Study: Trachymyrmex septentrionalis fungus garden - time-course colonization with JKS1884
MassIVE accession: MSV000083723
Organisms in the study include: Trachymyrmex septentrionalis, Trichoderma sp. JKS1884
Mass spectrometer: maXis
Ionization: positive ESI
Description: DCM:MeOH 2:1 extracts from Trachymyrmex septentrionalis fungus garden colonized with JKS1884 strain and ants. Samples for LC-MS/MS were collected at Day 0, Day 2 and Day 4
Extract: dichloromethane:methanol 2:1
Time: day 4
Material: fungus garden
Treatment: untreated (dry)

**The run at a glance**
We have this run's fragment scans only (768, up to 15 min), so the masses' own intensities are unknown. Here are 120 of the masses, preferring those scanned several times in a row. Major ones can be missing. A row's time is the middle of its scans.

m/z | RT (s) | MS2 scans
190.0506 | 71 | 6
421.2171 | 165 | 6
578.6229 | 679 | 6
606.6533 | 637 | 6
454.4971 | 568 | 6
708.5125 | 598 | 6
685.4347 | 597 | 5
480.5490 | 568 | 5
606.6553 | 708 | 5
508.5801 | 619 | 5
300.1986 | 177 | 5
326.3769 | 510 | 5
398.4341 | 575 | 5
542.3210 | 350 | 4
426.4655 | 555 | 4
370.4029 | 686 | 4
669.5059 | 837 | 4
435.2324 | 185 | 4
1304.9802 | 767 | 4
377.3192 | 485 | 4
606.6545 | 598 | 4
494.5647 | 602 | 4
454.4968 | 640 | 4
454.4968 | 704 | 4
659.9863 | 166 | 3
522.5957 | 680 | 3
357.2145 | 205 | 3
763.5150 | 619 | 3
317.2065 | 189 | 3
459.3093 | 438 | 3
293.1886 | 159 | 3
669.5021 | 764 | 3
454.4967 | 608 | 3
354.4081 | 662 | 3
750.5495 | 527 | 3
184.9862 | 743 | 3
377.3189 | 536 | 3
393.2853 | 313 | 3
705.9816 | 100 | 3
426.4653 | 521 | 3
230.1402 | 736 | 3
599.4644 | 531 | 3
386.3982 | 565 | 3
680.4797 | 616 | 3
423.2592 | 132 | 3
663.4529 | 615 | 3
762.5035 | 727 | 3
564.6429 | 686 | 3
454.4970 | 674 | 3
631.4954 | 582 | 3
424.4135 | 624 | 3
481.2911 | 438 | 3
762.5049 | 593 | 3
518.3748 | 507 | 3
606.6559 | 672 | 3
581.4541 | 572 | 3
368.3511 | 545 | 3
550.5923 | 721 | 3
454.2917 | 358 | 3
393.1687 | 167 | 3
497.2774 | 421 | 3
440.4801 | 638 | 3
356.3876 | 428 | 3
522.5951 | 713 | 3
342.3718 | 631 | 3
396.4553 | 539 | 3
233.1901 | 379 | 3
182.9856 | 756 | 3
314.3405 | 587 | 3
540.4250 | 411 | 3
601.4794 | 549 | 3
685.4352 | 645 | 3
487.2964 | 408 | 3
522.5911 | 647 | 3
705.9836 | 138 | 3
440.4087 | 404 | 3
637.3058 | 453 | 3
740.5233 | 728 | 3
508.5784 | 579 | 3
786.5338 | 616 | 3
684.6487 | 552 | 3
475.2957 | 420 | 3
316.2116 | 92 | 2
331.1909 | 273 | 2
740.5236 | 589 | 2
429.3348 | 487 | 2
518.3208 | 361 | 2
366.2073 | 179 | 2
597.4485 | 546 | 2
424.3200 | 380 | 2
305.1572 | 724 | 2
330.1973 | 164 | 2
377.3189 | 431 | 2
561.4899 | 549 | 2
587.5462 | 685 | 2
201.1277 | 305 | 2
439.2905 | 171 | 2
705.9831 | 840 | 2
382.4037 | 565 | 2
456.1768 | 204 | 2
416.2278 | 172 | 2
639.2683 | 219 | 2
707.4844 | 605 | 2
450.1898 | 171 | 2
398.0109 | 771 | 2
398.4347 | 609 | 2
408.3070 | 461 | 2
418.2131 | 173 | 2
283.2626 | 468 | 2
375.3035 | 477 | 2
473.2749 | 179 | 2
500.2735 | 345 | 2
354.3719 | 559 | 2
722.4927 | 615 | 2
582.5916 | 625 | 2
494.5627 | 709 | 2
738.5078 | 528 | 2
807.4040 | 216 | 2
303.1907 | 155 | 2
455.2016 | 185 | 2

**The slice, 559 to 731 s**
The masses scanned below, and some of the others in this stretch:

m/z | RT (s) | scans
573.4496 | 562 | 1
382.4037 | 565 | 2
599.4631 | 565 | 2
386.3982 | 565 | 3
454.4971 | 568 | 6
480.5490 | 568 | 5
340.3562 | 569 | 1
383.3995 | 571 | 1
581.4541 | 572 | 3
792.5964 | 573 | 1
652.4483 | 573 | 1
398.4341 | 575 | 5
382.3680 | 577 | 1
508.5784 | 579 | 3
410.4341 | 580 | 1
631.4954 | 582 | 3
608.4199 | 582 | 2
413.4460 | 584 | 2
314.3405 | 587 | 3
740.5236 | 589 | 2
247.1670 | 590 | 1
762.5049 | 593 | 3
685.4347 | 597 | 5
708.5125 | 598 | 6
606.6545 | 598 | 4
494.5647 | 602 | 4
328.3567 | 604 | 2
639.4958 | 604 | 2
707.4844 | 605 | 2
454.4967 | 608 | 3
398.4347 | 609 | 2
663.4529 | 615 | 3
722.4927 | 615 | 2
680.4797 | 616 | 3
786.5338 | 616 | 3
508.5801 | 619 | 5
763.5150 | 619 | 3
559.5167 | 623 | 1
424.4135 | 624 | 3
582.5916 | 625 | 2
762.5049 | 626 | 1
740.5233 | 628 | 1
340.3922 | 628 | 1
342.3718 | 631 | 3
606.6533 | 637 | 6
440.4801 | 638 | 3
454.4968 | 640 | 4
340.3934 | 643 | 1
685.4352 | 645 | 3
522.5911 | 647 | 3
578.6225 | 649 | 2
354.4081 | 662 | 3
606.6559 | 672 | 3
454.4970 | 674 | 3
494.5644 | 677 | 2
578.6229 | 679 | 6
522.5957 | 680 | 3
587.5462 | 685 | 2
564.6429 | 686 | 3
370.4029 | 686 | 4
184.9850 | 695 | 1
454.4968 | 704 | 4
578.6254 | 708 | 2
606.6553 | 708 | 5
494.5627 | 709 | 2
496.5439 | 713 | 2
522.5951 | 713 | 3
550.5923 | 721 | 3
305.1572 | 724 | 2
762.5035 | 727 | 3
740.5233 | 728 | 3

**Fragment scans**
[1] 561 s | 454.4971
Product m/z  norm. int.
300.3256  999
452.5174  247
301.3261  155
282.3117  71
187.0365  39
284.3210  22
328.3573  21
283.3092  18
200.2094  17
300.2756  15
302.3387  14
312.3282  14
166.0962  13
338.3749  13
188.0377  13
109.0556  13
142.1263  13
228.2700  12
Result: Ion formula probably C30H64NO+. Estimated probability 0.81.
Peak formulas, by exact mass:
- m/z 300.3256 C19H42NO+

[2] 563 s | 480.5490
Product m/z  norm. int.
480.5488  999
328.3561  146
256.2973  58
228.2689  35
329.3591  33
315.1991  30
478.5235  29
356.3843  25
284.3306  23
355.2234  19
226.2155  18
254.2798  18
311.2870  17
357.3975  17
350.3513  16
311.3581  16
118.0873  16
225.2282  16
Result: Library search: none. No formula scored well. Fragments with one fitting formula: 118.0873 C5H12NO2+.

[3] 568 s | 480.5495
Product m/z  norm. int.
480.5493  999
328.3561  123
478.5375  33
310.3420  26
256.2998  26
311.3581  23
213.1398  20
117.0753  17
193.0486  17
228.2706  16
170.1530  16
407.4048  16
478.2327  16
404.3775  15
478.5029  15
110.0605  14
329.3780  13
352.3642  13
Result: Ion formula probably C33H70N+.

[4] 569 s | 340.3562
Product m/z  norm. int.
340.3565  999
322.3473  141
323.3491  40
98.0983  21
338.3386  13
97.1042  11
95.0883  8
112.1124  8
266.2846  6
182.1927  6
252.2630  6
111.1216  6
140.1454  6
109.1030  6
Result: C22H46NO+; most likely C22H45NO as [M+H]+. No structure assigned. Estimated probability 0.91.
Peak formulas, by exact mass:
- m/z 340.3565 C22H46NO+ (precursor)
- m/z 322.3473 C22H44N+ loss of H2O
- m/z 266.2846 C18H36N+ loss of C4H10O
- m/z 112.1124 C7H14N+
Chance of each structure for C22H45NO [M+H]+:
- 2-[[(Z)-icos-11-enyl]amino]ethanol, CCCCCCCCC=CCCCCCCCCCCNCCO: 0.28
- 3-(nonadec-1-enylamino)propan-1-ol, CCCCCCCCCCCCCCCCCC=CNCCCO: 0.06
- CCCCCCCCCCCCCCCCC1CCC(O)C(C)N1 (in silico): 0.03
- none of these: 0.63

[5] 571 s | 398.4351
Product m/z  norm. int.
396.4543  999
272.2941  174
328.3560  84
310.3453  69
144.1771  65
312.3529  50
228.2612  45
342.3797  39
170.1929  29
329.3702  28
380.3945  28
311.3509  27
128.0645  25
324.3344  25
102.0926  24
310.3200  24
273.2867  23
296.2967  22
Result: Ion formula probably C26H56NO+. A better scan would help confirm this. Some main peaks are unassigned, so the spectrum may be mixed.

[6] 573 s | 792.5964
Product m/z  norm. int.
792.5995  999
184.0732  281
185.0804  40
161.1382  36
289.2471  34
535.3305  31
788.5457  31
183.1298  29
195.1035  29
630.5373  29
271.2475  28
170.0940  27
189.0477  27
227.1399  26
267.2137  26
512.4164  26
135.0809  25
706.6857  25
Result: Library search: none. No formula scored well.

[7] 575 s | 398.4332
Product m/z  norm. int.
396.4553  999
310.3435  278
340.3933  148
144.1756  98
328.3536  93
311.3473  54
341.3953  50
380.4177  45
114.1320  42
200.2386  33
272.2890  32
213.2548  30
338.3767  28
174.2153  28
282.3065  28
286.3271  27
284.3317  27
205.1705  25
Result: Ion formula probably C26H56NO+. A better scan would help confirm this. Some main peaks are unassigned, so the spectrum may be mixed.

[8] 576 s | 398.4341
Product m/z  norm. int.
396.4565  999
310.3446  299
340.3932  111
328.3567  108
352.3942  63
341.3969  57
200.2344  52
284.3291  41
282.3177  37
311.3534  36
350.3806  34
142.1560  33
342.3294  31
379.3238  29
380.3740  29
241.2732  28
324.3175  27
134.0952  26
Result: Ion formula probably C26H56NO+. A better scan would help confirm this.

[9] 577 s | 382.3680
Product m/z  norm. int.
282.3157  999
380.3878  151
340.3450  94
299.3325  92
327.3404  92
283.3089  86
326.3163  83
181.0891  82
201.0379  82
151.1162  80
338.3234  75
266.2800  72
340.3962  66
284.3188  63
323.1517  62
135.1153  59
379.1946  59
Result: Ion formula probably C24H48NO2+. Estimated probability 0.70.
Peak formulas, by exact mass:
- m/z 299.3325 C20H43O+ loss of C4H5NO
- m/z 282.3157 C19H40N+

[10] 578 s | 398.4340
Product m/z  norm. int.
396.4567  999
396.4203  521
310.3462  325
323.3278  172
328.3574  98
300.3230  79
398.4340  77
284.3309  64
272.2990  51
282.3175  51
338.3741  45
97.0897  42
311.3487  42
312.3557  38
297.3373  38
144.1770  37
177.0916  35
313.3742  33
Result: Ion formula probably C26H56NO+. A better scan would help confirm this.

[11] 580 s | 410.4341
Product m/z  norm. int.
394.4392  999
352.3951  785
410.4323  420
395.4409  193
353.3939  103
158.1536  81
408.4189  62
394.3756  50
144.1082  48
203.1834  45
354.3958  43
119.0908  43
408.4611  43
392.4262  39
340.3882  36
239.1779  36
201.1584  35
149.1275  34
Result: Ion formula C27H56NO+; adduct and structure open. A better scan would help confirm this.

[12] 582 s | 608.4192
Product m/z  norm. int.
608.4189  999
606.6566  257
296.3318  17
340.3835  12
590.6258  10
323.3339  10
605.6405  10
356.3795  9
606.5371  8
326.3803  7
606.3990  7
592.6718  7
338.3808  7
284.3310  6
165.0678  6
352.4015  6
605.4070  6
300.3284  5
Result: Ion formula probably C36H60NNaO3P+. This ion alone may not settle the call.

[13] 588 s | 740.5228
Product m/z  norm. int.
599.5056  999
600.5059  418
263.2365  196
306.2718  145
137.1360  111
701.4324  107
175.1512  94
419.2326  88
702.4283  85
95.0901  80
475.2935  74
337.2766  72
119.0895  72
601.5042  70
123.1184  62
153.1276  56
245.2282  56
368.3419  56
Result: Fragments are those of a phosphatidylethanolamine. Mass fits PE 36:4, C41H74NO8P, as [M+H]+. Only the total of carbons and double bonds is known.
Peak formulas, by exact mass:
- m/z 599.5056 C39H67O4+
- m/z 337.2766 C21H37O3+
- m/z 263.2365 C18H31O+
- m/z 245.2282 C18H29+
- m/z 153.1276 C10H17O+
- m/z 123.1184 C9H15+

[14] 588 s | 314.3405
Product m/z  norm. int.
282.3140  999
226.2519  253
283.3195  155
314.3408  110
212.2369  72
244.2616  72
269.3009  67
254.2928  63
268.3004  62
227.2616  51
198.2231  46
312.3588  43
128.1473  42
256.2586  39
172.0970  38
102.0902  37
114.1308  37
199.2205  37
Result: Ion formula probably C20H44NO+. A better scan would help confirm this.

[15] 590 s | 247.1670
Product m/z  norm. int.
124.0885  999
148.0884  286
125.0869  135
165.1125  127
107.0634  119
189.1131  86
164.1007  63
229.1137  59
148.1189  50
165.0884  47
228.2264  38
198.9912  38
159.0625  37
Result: Ion formula probably C12H19N6+. A better scan would help confirm this. Estimated probability 0.89.
Peak formulas, by exact mass:
- m/z 165.0884 C6H9N6+ loss of C6H10
- m/z 148.0884 C8H10N3+ loss of C4H9N3
- m/z 124.0885 C6H10N3+

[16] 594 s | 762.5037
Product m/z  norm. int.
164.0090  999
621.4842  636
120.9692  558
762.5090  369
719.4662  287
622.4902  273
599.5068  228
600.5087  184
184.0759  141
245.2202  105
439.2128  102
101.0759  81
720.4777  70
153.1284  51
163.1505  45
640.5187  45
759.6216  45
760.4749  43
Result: Appears at about the same time as scan 13, and together they fit one molecule, C41H74NO8P, as [M+H]+ there and [M+Na]+ here. That would make the ion C41H74NNaO8P+.
Peak formulas, by exact mass:
- m/z 762.5090 C41H74NNaO8P+ (precursor)
- m/z 719.4662 C39H69NaO8P+ loss of C2H5N
- m/z 184.0759 C12H10NO+
- m/z 164.0090 C2H8NNaO4P+
- m/z 153.1284 C10H17O+
- m/z 120.9692 C2H2O4P+

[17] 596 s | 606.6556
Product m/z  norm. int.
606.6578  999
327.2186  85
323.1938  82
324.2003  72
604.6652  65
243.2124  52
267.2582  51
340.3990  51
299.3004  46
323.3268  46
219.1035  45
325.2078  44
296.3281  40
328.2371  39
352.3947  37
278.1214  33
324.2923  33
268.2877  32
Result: Reads as siloxane background ion. A better scan would help confirm this. Estimated probability 0.92.

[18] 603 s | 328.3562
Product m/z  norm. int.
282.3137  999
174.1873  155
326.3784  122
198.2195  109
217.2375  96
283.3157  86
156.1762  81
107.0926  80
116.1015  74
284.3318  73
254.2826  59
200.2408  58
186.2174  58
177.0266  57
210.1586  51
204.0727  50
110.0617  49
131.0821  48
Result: Ion formula C21H46NO+; adduct and structure open. A better scan would help confirm this.

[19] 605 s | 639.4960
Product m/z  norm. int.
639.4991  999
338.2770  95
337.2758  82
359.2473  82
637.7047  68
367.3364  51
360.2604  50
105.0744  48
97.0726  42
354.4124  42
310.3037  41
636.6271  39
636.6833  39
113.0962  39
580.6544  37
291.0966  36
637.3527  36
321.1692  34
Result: Ion formula probably C41H67O5+. A better scan would help confirm this.

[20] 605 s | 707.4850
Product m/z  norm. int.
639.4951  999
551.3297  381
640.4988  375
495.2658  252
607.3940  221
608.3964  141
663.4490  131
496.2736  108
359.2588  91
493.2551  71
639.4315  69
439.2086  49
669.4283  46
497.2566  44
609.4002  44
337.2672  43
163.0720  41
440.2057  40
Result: Ion formula probably C42H68NaO7+. This ion alone may not settle the call.

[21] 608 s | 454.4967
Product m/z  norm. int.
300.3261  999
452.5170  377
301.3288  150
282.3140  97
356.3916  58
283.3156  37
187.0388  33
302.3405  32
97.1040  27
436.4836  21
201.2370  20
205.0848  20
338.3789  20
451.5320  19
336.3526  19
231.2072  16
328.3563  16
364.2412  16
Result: Ion formula probably C30H64NO+. Estimated probability 0.81.
Peak formulas, by exact mass:
- m/z 356.3916 C23H50NO+ loss of C7H14
- m/z 300.3261 C19H42NO+

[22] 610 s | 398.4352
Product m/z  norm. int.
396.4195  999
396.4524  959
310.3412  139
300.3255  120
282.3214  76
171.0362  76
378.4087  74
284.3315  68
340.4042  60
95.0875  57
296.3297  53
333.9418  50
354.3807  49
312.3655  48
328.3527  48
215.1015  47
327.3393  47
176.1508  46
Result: Ion formula probably C26H56NO+. A better scan would help confirm this.

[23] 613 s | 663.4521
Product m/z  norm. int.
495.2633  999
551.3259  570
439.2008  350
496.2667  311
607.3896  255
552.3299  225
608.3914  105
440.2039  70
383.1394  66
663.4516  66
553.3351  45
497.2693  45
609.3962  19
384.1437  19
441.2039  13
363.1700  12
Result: Ion formula probably C42H64O4P+. This ion alone may not settle the call.

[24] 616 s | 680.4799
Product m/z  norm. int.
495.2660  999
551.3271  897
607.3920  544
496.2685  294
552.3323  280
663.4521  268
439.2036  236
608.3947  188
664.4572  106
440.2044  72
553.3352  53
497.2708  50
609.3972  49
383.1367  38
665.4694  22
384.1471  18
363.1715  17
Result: [M+NH4]+ of C42H63O4P, probably Tris(2,4-di-tert-butylphenyl)phosphate, CC(C)(C)c1ccc(OP(=O)(Oc2ccc(C(C)(C)C)cc2C(C)(C)C)Oc2ccc(C(C)(C)C)cc2C(C)(C)C)c(C(C)(C)C)c1.

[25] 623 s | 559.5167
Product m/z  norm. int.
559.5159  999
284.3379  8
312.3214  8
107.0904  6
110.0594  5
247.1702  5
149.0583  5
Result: Ion formula C34H68N2NaO2+; adduct and structure open. This ion alone may not settle the call.

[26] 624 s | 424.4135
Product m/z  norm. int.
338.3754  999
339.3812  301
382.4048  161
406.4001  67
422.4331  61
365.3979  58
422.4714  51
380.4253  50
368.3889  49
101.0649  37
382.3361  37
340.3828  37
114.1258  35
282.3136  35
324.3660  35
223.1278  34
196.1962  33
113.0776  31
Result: Ion formula probably C27H54NO2+. A better scan would help confirm this.

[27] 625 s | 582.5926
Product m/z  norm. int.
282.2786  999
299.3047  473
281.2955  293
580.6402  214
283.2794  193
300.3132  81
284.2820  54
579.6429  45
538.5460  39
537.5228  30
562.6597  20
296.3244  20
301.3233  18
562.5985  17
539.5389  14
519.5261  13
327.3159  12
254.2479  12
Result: Ion formula probably C36H76N3O2+. A better scan would help confirm this.

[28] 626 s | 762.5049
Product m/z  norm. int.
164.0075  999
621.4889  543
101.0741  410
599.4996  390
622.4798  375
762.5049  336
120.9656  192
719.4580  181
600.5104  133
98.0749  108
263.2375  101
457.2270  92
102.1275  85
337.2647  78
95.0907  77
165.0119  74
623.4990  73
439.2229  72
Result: Ion formula probably C41H74NNaO8P+. A better scan would help confirm this.

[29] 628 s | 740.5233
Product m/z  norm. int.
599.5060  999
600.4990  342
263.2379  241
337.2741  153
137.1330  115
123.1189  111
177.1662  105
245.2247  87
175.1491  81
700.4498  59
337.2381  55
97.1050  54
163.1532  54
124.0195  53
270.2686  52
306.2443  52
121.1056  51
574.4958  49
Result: [M+H]+ of PE 36:4, C41H74NO8P (rule-based lipid annotation).
Peak formulas, by exact mass:
- m/z 599.5060 C39H67O4+
- m/z 574.4958 C33H69NO4P+
- m/z 337.2741 C21H37O3+
- m/z 337.2381 C20H33O4+
- m/z 306.2443 C19H32NO2+
- m/z 263.2379 C18H31O+
- m/z 175.1491 C13H19+
- m/z 137.1330 C10H17+

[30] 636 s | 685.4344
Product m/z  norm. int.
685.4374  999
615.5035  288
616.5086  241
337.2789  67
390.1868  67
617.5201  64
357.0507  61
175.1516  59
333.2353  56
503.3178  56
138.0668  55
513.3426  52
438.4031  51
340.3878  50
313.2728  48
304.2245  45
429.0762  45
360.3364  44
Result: Reads as siloxane background ion. A better scan would help confirm this. Estimated probability 0.90.

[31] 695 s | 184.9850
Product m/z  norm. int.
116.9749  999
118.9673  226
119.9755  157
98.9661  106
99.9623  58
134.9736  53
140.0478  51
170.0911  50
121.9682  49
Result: Reads as inorganic or metal-containing ion. Estimated probability 0.80.

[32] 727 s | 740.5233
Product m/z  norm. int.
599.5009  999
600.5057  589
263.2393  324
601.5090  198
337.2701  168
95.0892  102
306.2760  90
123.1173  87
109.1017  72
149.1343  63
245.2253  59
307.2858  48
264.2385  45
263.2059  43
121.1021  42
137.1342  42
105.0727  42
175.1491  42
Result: Lipid: PE 36:4 (C41H74NO8P, [M+H]+).
Peak formulas, by exact mass:
- m/z 263.2393 C18H31O+
- m/z 175.1491 C13H19+
- m/z 149.1343 C11H17+
- m/z 137.1342 C10H17+
- m/z 123.1173 C9H15+
- m/z 121.1021 C9H13+
- m/z 109.1017 C8H13+

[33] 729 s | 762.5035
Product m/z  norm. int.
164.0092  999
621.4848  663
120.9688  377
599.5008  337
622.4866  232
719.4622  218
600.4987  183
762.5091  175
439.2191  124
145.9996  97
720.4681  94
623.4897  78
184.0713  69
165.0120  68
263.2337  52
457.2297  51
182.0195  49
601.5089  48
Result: Appears at about the same time as scan 32, and the two masses fit one molecule, C41H74NO8P, as [M+H]+ there and [M+Na]+ here. That would make the ion C41H74NNaO8P+.
Peak formulas, by exact mass:
- m/z 762.5091 C41H74NNaO8P+ (precursor)
- m/z 719.4622 C39H69NaO8P+ loss of C2H5N
- m/z 621.4848 C39H66NaO4+
- m/z 182.0195 C2H10NNaO5P+
- m/z 164.0092 C2H8NNaO4P+
- m/z 145.9996 C2H6NNaO3P+
- m/z 120.9688 C2H2O4P+

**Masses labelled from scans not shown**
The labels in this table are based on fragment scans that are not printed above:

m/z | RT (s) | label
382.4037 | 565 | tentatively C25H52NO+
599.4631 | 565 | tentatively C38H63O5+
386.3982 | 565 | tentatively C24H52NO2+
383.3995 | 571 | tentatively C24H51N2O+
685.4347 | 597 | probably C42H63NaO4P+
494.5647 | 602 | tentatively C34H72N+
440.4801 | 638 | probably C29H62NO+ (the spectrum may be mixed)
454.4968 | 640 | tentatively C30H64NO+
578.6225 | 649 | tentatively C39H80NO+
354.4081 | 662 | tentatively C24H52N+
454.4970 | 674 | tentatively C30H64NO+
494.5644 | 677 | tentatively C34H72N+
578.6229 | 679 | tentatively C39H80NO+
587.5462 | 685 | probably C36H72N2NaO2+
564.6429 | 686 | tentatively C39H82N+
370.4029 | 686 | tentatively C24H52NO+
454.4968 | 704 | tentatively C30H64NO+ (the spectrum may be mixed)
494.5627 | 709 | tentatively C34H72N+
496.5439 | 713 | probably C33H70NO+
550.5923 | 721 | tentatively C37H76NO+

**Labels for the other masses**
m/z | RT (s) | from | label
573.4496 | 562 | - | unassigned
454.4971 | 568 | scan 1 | tentatively C30H64NO+
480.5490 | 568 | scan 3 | tentatively C33H70N+
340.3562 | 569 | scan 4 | probably C22H45NO [M+H]+
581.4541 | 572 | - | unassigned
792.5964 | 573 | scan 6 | unassigned
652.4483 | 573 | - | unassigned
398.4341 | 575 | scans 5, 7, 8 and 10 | tentatively C26H56NO+ (the spectrum may be mixed)
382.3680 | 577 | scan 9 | tentatively C24H48NO2+
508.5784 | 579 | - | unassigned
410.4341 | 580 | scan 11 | probably C27H56NO+
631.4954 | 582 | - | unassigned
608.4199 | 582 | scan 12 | tentatively C36H60NNaO3P+
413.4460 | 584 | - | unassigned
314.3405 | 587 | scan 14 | tentatively C20H44NO+
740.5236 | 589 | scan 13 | PE 36:4, C41H74NO8P [M+H]+
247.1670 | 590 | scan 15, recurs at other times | tentatively C12H19N6+ (perhaps background, or a peak's tail)
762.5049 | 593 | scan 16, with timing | probably [M+Na]+ of the molecule that gives 740.5236 (PE 36:4)
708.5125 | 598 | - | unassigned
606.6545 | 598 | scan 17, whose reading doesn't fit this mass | unassigned
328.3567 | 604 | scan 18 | probably C21H46NO+
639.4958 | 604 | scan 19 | tentatively C41H67O5+
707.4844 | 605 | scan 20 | tentatively C42H68NaO7+
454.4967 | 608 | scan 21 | tentatively C30H64NO+
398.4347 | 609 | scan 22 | tentatively C26H56NO+
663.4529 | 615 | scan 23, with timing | probably [M+H]+ of the molecule that gives 680.4797 (likely Tris(2,4-di-tert-butylphenyl)phosphate), usually a lab contaminant
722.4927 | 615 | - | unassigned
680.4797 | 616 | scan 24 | likely Tris(2,4-di-tert-butylphenyl)phosphate, C42H63O4P [M+NH4]+, usually a lab contaminant
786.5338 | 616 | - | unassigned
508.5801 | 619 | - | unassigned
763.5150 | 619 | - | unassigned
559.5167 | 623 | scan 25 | probably C34H68N2NaO2+
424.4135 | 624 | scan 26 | tentatively C27H54NO2+
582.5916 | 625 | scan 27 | tentatively C36H76N3O2+
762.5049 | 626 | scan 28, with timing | probably [M+Na]+ of the molecule that gives 740.5233 (PE 36:4)
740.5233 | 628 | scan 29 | PE 36:4, C41H74NO8P [M+H]+
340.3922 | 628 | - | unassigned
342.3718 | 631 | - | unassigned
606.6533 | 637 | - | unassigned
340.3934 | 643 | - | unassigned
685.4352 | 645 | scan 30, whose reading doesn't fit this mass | unassigned
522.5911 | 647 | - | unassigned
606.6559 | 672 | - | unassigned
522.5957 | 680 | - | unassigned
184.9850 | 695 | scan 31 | probably an inorganic or metal-containing ion
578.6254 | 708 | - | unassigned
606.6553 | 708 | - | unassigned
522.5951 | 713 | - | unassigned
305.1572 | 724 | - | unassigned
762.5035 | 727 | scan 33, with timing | probably [M+Na]+ of the molecule that gives 740.5233 (PE 36:4)
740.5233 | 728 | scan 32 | PE 36:4, C41H74NO8P [M+H]+

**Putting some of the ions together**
- At 589 s, 2 masses probably come from one molecule, PE 36:4 (C41H74NO8P): 740.5236 [M+H]+ and 762.5049 [M+Na]+.
- At 616 s, 2 masses probably come from one molecule, likely Tris(2,4-di-tert-butylphenyl)phosphate (C42H63O4P), usually a lab contaminant: 680.4797 [M+NH4]+ and 663.4529 [M+H]+.
- At 628 s, 2 masses probably come from one molecule, PE 36:4 (C41H74NO8P): 740.5233 [M+H]+ and 762.5049 [M+Na]+.
- At 728 s, 2 masses probably come from one molecule, PE 36:4 (C41H74NO8P): 740.5233 [M+H]+ and 762.5035 [M+Na]+.